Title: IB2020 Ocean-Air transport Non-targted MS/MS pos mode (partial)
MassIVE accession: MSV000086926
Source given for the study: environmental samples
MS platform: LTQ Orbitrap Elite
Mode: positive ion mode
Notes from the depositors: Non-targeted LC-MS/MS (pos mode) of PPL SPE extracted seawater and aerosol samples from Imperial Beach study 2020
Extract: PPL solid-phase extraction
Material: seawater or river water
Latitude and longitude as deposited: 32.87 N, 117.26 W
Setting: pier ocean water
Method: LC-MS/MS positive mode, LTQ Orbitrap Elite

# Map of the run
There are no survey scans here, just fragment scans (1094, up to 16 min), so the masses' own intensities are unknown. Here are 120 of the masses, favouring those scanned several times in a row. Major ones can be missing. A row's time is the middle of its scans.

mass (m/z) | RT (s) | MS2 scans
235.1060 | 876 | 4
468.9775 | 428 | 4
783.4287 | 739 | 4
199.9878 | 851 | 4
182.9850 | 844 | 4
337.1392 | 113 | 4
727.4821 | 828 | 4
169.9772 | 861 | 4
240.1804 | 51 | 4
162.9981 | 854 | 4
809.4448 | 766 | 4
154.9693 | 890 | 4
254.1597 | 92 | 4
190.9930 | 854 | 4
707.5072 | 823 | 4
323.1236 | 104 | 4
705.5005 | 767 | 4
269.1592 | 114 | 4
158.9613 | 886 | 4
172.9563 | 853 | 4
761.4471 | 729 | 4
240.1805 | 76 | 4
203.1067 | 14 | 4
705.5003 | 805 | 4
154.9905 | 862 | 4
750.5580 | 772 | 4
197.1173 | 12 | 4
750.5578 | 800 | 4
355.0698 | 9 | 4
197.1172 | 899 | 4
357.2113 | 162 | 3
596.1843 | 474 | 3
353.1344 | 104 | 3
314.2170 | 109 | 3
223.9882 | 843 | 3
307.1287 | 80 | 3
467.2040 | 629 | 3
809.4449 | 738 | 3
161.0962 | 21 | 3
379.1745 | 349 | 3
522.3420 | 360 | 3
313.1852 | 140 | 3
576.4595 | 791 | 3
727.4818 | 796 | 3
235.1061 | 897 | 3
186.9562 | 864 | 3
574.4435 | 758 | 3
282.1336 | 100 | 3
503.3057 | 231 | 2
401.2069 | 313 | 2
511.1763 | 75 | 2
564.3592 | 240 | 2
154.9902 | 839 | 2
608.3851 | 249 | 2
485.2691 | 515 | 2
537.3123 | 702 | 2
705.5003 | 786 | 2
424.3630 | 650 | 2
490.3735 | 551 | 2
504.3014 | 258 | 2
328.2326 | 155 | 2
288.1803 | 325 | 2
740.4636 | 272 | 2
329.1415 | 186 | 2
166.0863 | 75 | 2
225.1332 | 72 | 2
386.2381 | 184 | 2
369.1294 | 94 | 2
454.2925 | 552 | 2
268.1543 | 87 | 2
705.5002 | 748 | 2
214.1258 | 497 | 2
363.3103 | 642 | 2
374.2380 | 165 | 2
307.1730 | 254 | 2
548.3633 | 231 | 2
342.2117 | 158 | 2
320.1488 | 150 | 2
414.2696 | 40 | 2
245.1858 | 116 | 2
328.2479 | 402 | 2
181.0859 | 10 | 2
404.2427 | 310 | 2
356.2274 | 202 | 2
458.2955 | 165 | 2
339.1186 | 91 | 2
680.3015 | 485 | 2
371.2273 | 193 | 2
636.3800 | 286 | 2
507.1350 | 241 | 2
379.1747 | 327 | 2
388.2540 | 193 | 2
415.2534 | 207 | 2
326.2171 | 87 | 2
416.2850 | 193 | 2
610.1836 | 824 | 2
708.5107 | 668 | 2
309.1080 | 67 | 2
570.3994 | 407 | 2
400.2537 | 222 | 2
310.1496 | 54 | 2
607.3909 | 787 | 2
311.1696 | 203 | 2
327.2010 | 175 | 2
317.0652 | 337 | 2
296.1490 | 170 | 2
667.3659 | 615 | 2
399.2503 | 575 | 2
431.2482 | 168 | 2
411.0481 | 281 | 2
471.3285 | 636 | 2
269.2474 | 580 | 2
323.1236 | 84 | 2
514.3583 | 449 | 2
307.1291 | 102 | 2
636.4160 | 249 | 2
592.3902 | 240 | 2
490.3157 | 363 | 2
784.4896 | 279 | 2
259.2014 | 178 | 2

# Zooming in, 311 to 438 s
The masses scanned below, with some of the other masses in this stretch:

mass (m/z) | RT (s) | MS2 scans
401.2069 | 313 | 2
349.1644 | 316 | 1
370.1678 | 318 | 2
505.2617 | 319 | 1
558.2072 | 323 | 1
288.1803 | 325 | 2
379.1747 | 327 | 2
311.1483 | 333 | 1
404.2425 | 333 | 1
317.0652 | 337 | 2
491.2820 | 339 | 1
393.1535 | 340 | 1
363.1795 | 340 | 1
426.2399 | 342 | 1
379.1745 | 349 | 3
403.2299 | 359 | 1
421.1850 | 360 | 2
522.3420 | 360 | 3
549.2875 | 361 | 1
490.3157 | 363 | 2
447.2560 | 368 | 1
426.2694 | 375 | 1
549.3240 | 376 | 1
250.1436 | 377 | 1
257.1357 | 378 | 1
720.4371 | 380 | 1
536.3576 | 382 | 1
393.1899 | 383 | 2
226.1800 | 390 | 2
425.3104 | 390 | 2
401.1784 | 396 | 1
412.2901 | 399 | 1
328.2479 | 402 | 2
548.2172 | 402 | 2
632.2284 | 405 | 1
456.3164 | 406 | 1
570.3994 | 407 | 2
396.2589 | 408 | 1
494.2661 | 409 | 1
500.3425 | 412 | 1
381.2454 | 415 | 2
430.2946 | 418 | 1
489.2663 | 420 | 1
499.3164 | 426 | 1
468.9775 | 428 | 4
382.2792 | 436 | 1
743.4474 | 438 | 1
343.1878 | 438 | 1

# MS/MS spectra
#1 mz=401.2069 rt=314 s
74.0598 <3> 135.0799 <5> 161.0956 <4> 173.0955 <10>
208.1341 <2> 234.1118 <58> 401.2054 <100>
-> Likely formula C22H28N2O5 ([M+H]+, ion C22H29N2O5+). Confidence 0.87.
Peak assignments:
74.0598: C3H8NO+
135.0799: C9H11O+
161.0956: C11H13O+
173.0955: C12H13O+
234.1118: C13H16NO3+
401.2054: C22H29N2O5+ (precursor)
Candidates for C22H28N2O5 [M+H]+, with the chance of each:
CC(Cc1ccc(OCC2CNC(=O)O2)cc1)NCC(O)COc1ccccc1 (in silico) (0.20)
not listed (0.80)

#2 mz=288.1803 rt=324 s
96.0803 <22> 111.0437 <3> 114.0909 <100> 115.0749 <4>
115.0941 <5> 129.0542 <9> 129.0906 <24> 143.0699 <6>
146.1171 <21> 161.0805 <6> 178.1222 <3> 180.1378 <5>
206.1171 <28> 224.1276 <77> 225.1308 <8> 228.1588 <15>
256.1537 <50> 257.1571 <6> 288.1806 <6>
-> Likely formula C14H25NO5 ([M+H]+, ion C14H26NO5+). Confidence 1.00.
Peak assignments:
96.0803: C6H10N+
114.0909: C6H12NO+
129.0542: C6H9O3+
129.0906: C7H13O2+
143.0699: C7H11O3+
146.1171: C7H16NO2+
161.0805: C7H13O4+
180.1378: C11H18NO+
206.1171: C12H16NO2+
224.1276: C12H18NO3+
228.1588: C12H22NO3+ (C2H4O2 lost)
256.1537: C13H22NO4+ (CH4O lost)
288.1806: C14H26NO5+ (precursor)
Candidates for C14H25NO5 [M+H]+, with the chance of each:
COC(=O)CCCCCNC(=O)CCCCCC(=O)O (in silico) (0.10)
COC(=O)CCCCCNC(=O)CCCCC(=O)OC (in silico) (0.05)
not listed (0.85)

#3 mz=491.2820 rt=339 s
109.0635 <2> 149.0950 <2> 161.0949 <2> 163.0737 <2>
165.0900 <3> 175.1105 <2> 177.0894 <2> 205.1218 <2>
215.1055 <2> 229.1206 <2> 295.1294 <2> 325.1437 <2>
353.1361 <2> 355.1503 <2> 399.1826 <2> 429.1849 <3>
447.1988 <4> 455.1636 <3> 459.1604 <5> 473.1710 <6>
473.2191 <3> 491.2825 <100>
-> Composition C22H44NaO10+; not identified further. Another ion of the same compound would help confirm this.

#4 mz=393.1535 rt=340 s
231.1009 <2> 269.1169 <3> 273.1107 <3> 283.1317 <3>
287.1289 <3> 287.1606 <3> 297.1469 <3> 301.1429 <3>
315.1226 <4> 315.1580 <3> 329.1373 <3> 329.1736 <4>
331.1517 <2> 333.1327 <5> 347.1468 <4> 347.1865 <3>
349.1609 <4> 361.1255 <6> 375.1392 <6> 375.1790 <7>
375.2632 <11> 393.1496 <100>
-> Losses from the precursor: CH4O to 361.1255, CH2O2 to 347.1468, CH2O2 + H2O to 329.1373, C6H10O5 to 231.1009. No formula scored well. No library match.

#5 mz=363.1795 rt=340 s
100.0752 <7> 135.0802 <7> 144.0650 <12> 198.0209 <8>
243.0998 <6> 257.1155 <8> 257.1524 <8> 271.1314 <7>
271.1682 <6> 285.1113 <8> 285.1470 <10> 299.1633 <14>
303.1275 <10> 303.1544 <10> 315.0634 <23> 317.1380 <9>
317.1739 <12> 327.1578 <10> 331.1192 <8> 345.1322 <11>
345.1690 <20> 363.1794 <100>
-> Likely formula C20H26O6 ([M+H]+, ion C20H27O6+). Confidence 0.78.
Peak assignments:
135.0802: C9H11O+
243.0998: C15H15O3+
257.1155: C16H17O3+
257.1524: C17H21O2+
271.1314: C17H19O3+ (C3H8O3 lost)
271.1682: C18H23O2+ (C2H4O4 lost)
285.1113: C17H17O4+
285.1470: C18H21O3+ (C2H6O3 lost)
299.1633: C19H23O3+ (CH2O2 + H2O lost)
317.1739: C19H25O4+ (CH2O2 lost)
327.1578: C20H23O4+ (2 H2O lost)
345.1690: C20H25O5+ (H2O lost)
363.1794: C20H27O6+ (precursor)

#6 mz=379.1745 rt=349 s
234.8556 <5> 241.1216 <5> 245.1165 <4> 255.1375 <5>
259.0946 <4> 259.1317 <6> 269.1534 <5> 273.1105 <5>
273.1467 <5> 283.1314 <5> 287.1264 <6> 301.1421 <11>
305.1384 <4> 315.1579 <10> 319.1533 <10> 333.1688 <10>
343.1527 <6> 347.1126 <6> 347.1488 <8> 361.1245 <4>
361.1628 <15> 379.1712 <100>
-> Likely formula C20H26O7 ([M+H]+, ion C20H27O7+). Confidence 0.95.
Peak assignments:
241.1216: C16H17O2+
245.1165: C15H17O3+
255.1375: C17H19O2+
259.0946: C15H15O4+
259.1317: C16H19O3+
273.1105: C16H17O4+
273.1467: C17H21O3+
283.1314: C18H19O3+
287.1264: C17H19O4+ (C3H8O3 lost)
301.1421: C18H21O4+ (C2H6O3 lost)
315.1579: C19H23O4+ (CH2O2 + H2O lost)
319.1533: C18H23O5+ (C2H4O2 lost)
333.1688: C19H25O5+ (CH2O2 lost)
343.1527: C20H23O5+ (2 H2O lost)
361.1628: C20H25O6+ (H2O lost)
379.1712: C20H27O7+ (precursor)

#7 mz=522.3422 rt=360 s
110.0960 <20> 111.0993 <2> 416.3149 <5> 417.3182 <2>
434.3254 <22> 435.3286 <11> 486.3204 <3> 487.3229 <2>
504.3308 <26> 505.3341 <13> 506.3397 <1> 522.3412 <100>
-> Best ion formula, uncertain: C29H48NO7+. Confidence 0.70.
Peak assignments:
110.0960: C7H12N+
416.3149: C26H42NO3+
434.3254: C26H44NO4+ (C3H4O3 lost)
486.3204: C29H44NO5+ (2 H2O lost)
504.3308: C29H46NO6+ (H2O lost)
522.3412: C29H48NO7+ (precursor)

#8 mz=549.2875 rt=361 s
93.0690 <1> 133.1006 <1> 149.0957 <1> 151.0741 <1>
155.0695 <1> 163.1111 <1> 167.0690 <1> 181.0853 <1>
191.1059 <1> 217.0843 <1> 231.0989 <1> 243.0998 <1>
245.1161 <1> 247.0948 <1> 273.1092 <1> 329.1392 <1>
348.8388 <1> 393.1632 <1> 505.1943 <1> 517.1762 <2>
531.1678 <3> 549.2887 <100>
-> Likely formula C24H46O12 ([M+Na]+, ion C24H46NaO12+). Another ion of the same compound would help confirm this. Confidence 0.84.
Peak assignments:
93.0690: C7H9+
133.1006: C10H13+
149.0957: C10H13O+
151.0741: C9H11O2+
155.0695: C8H11O3+
163.1111: C11H15O+
167.0690: C9H11O3+
181.0853: C10H13O3+
191.1059: C12H15O2+
217.0843: C13H13O3+
243.0998: C15H15O3+
245.1161: C15H17O3+
247.0948: C14H15O4+
549.2887: C24H46NaO12+ (precursor)

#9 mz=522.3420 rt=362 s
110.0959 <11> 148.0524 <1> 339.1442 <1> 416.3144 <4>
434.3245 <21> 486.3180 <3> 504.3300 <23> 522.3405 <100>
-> Best ion formula, uncertain: C29H48NO7+. Another ion of the same compound would help confirm this. Confidence 0.67.
Peak assignments:
110.0959: C7H12N+
416.3144: C26H42NO3+
434.3245: C26H44NO4+ (C3H4O3 lost)
486.3180: C29H44NO5+ (2 H2O lost)
504.3300: C29H46NO6+ (H2O lost)
522.3405: C29H48NO7+ (precursor)

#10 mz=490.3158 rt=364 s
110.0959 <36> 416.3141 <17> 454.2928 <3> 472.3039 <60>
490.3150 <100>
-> Composition C28H44NO6+; not identified further. Confidence 0.99.
Peak assignments:
110.0959: C7H12N+
416.3141: C26H42NO3+ (C2H2O3 lost)
454.2928: C28H40NO4+ (2 H2O lost)
472.3039: C28H42NO5+ (H2O lost)
490.3150: C28H44NO6+ (precursor)
Candidates for C28H43NO6 [M+H]+, with the chance of each:
Borrelidin, CC1CC(C)CC(C)C(O)C(C#N)=CC=CCC(C2CCCC2C(=O)O)OC(=O)CC(O)C(C)C1 (0.18)
not listed (0.82)

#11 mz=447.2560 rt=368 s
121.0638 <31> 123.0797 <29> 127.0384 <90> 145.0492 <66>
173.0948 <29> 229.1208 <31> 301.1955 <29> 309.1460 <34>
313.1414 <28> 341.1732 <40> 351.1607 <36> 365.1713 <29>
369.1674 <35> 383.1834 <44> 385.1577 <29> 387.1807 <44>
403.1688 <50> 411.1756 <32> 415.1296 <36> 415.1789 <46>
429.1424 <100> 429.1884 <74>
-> By mass alone: 173.0948 C12H13O+, 145.0492 C6H9O4+, 127.0384 C6H7O3+, 123.0797 C8H11O+, 121.0638 C8H9O+. No formula scored well. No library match.

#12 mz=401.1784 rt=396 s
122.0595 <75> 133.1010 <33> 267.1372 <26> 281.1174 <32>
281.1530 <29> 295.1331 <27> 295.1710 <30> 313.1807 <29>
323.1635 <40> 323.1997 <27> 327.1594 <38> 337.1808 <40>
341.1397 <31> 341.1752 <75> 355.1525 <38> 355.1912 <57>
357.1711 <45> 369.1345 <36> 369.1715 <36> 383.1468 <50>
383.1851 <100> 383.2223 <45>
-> By mass alone: 133.1010 C10H13+, 122.0595 C7H8NO+. No formula scored well. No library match.

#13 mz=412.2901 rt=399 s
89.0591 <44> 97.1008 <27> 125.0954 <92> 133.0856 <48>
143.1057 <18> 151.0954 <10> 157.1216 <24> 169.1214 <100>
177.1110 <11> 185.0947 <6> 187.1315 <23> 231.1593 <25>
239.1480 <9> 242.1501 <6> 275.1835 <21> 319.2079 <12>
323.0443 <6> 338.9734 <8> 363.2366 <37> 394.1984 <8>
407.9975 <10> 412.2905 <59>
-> Likely formula C19H38O8 ([M+NH4]+, ion C19H42NO8+). Confidence 0.98.
Peak assignments:
89.0591: C4H9O2+
97.1008: C7H13+
125.0954: C8H13O+
133.0856: C6H13O3+
143.1057: C8H15O2+
151.0954: C6H15O4+
157.1216: C9H17O2+
169.1214: C10H17O2+
177.1110: C8H17O4+
185.0947: C13H13O+
187.1315: C10H19O3+
239.1480: C10H23O6+
363.2366: C18H35O7+
412.2905: C19H42NO8+ (precursor)

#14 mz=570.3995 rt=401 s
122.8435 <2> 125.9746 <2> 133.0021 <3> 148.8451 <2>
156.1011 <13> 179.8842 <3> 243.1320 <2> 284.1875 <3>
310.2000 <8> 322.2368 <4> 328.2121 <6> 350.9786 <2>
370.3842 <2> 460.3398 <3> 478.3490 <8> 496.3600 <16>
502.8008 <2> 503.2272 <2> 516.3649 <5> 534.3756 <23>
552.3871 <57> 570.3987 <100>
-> Likely formula C31H55NO8 ([M+H]+, ion C31H56NO8+). Confidence 0.75.
Peak assignments:
156.1011: C8H14NO2+
310.2000: C17H28NO4+
322.2368: C19H32NO3+
460.3398: C28H46NO4+
496.3600: C28H50NO6+ (C3H6O2 lost)
516.3649: C31H50NO5+ (3 H2O lost)
534.3756: C31H52NO6+ (2 H2O lost)
552.3871: C31H54NO7+ (H2O lost)
570.3987: C31H56NO8+ (precursor)

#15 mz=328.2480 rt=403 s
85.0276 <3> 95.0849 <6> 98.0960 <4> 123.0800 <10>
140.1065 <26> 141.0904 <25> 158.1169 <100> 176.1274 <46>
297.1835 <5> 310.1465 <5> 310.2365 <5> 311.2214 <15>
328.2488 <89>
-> Level 3: C18H33NO4 | [M+H]+ | CC(C)CC1NC(=O)CCCCCCCC(C)OC(=O)CC1O or isomer.
Peak assignments:
123.0800: C8H11O+
140.1065: C8H14NO+
158.1169: C8H16NO2+
176.1274: C8H18NO3+
310.2365: C18H32NO3+ (H2O lost)
328.2488: C18H34NO4+ (precursor)

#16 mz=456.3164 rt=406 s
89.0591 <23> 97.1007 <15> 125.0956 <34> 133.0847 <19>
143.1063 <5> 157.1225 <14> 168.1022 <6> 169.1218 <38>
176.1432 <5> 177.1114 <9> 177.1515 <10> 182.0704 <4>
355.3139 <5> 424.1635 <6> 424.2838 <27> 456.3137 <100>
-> Likely formula C21H42O9 ([M+NH4]+, ion C21H46NO9+). Confidence 0.92.
Peak assignments:
89.0591: C4H9O2+
97.1007: C7H13+
125.0956: C8H13O+
133.0847: C6H13O3+
143.1063: C8H15O2+
157.1225: C9H17O2+
169.1218: C10H17O2+
176.1432: C12H18N+
177.1114: C8H17O4+
456.3137: C21H46NO9+ (precursor)

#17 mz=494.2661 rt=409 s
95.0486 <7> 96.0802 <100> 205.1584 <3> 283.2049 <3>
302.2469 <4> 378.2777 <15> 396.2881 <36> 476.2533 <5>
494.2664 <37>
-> Formula only (level 4): C26H40NO6P, [M+H]+.
Peak assignments:
95.0486: C6H7O+
96.0802: C6H10N+
396.2881: C26H38NO2+ (H3PO4 lost)
476.2533: C26H39NO5P+ (H2O lost)
494.2664: C26H41NO6P+ (precursor)

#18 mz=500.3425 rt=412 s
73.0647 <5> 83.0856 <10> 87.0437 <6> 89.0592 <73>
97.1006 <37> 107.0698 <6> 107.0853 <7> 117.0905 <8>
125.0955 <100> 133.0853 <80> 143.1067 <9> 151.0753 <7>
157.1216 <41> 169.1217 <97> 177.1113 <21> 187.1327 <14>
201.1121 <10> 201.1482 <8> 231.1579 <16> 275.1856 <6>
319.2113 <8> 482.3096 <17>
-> Likely formula C23H46O10 ([M+NH4]+, ion C23H50NO10+). Confidence 0.98.
Peak assignments:
73.0647: C4H9O+
83.0856: C6H11+
87.0437: C4H7O2+
89.0592: C4H9O2+
97.1006: C7H13+
107.0698: C4H11O3+
107.0853: C8H11+
117.0905: C6H13O2+
125.0955: C8H13O+
133.0853: C6H13O3+
143.1067: C8H15O2+
151.0753: C9H11O2+
157.1216: C9H17O2+
169.1217: C10H17O2+
177.1113: C8H17O4+
187.1327: C10H19O3+
201.1121: C10H17O4+
201.1482: C11H21O3+
231.1579: C12H23O4+
Candidates for C23H46O10 [M+NH4]+, with the chance of each:
COC(=O)CCCCCCCOCCOCCOCCOCCOCCOCCOCCO (in silico) (0.15)
not listed (0.85)

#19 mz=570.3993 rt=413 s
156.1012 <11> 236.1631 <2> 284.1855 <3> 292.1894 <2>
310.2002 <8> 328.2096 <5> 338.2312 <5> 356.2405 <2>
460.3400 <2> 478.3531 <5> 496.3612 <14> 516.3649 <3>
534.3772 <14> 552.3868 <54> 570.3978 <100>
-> Likely formula C31H55NO8 ([M+H]+, ion C31H56NO8+). Confidence 0.76.
Peak assignments:
156.1012: C8H14NO2+
236.1631: C14H22NO2+
310.2002: C17H28NO4+
328.2096: C17H30NO5+
338.2312: C19H32NO4+
460.3400: C28H46NO4+
496.3612: C28H50NO6+ (C3H6O2 lost)
516.3649: C31H50NO5+ (3 H2O lost)
534.3772: C31H52NO6+ (2 H2O lost)
552.3868: C31H54NO7+ (H2O lost)
570.3978: C31H56NO8+ (precursor)

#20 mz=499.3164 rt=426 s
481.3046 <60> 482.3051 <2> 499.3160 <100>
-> Likely formula C29H42N2O5 ([M+H]+, ion C29H43N2O5+). Confidence 0.84.
Peak assignments:
481.3046: C29H41N2O4+ (H2O lost)
499.3160: C29H43N2O5+ (precursor)

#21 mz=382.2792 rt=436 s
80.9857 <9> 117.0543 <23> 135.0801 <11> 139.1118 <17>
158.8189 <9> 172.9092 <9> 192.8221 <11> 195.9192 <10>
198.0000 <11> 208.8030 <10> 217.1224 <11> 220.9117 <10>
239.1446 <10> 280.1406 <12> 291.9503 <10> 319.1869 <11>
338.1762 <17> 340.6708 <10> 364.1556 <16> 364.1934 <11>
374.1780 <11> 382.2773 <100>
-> Best ion formula, uncertain: C18H40NO7+. Another ion of the same compound would help confirm this.

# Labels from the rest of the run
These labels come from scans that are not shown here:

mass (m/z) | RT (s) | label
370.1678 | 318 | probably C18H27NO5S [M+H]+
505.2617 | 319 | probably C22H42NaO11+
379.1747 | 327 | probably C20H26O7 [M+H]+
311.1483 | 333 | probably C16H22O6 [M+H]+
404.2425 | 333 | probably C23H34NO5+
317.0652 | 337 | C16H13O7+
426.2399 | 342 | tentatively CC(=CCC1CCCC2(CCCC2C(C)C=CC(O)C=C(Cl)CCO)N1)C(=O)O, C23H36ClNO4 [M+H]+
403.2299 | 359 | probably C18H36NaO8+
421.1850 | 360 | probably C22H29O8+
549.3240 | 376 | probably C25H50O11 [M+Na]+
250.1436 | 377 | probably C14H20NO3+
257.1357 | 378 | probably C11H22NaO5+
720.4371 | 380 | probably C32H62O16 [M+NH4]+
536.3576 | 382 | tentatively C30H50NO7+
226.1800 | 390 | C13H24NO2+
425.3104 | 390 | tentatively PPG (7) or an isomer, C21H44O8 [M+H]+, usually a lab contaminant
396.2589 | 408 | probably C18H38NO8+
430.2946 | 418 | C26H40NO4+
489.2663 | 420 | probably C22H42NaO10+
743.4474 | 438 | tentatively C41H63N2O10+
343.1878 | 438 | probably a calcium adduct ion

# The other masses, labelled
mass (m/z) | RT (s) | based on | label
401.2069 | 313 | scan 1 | probably C22H28N2O5 [M+H]+
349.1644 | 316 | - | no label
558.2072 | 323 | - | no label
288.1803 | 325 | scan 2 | probably C14H25NO5 [M+H]+
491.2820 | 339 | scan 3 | probably C22H44NaO10+
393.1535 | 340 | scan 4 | no label
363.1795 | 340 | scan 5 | probably C20H26O6 [M+H]+
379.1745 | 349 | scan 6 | probably C20H26O7 [M+H]+
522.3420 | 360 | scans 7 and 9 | tentatively C29H48NO7+
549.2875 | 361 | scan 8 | probably C24H46O12 [M+Na]+
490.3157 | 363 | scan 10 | C28H44NO6+
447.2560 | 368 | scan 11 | no label
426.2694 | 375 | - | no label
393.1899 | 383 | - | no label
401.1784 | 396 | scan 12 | no label
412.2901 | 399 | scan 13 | probably C19H38O8 [M+NH4]+
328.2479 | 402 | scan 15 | tentatively CC(C)CC1NC(=O)CCCCCCCC(C)OC(=O)CC1O or an isomer, C18H33NO4 [M+H]+
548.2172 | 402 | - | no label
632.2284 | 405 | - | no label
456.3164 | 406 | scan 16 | probably C21H42O9 [M+NH4]+
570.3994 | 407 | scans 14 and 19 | probably C31H55NO8 [M+H]+
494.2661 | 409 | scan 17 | probably C26H40NO6P [M+H]+
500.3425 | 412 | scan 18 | probably C23H46O10 [M+NH4]+
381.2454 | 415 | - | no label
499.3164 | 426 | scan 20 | probably C29H42N2O5 [M+H]+
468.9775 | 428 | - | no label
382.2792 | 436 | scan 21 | tentatively C18H40NO7+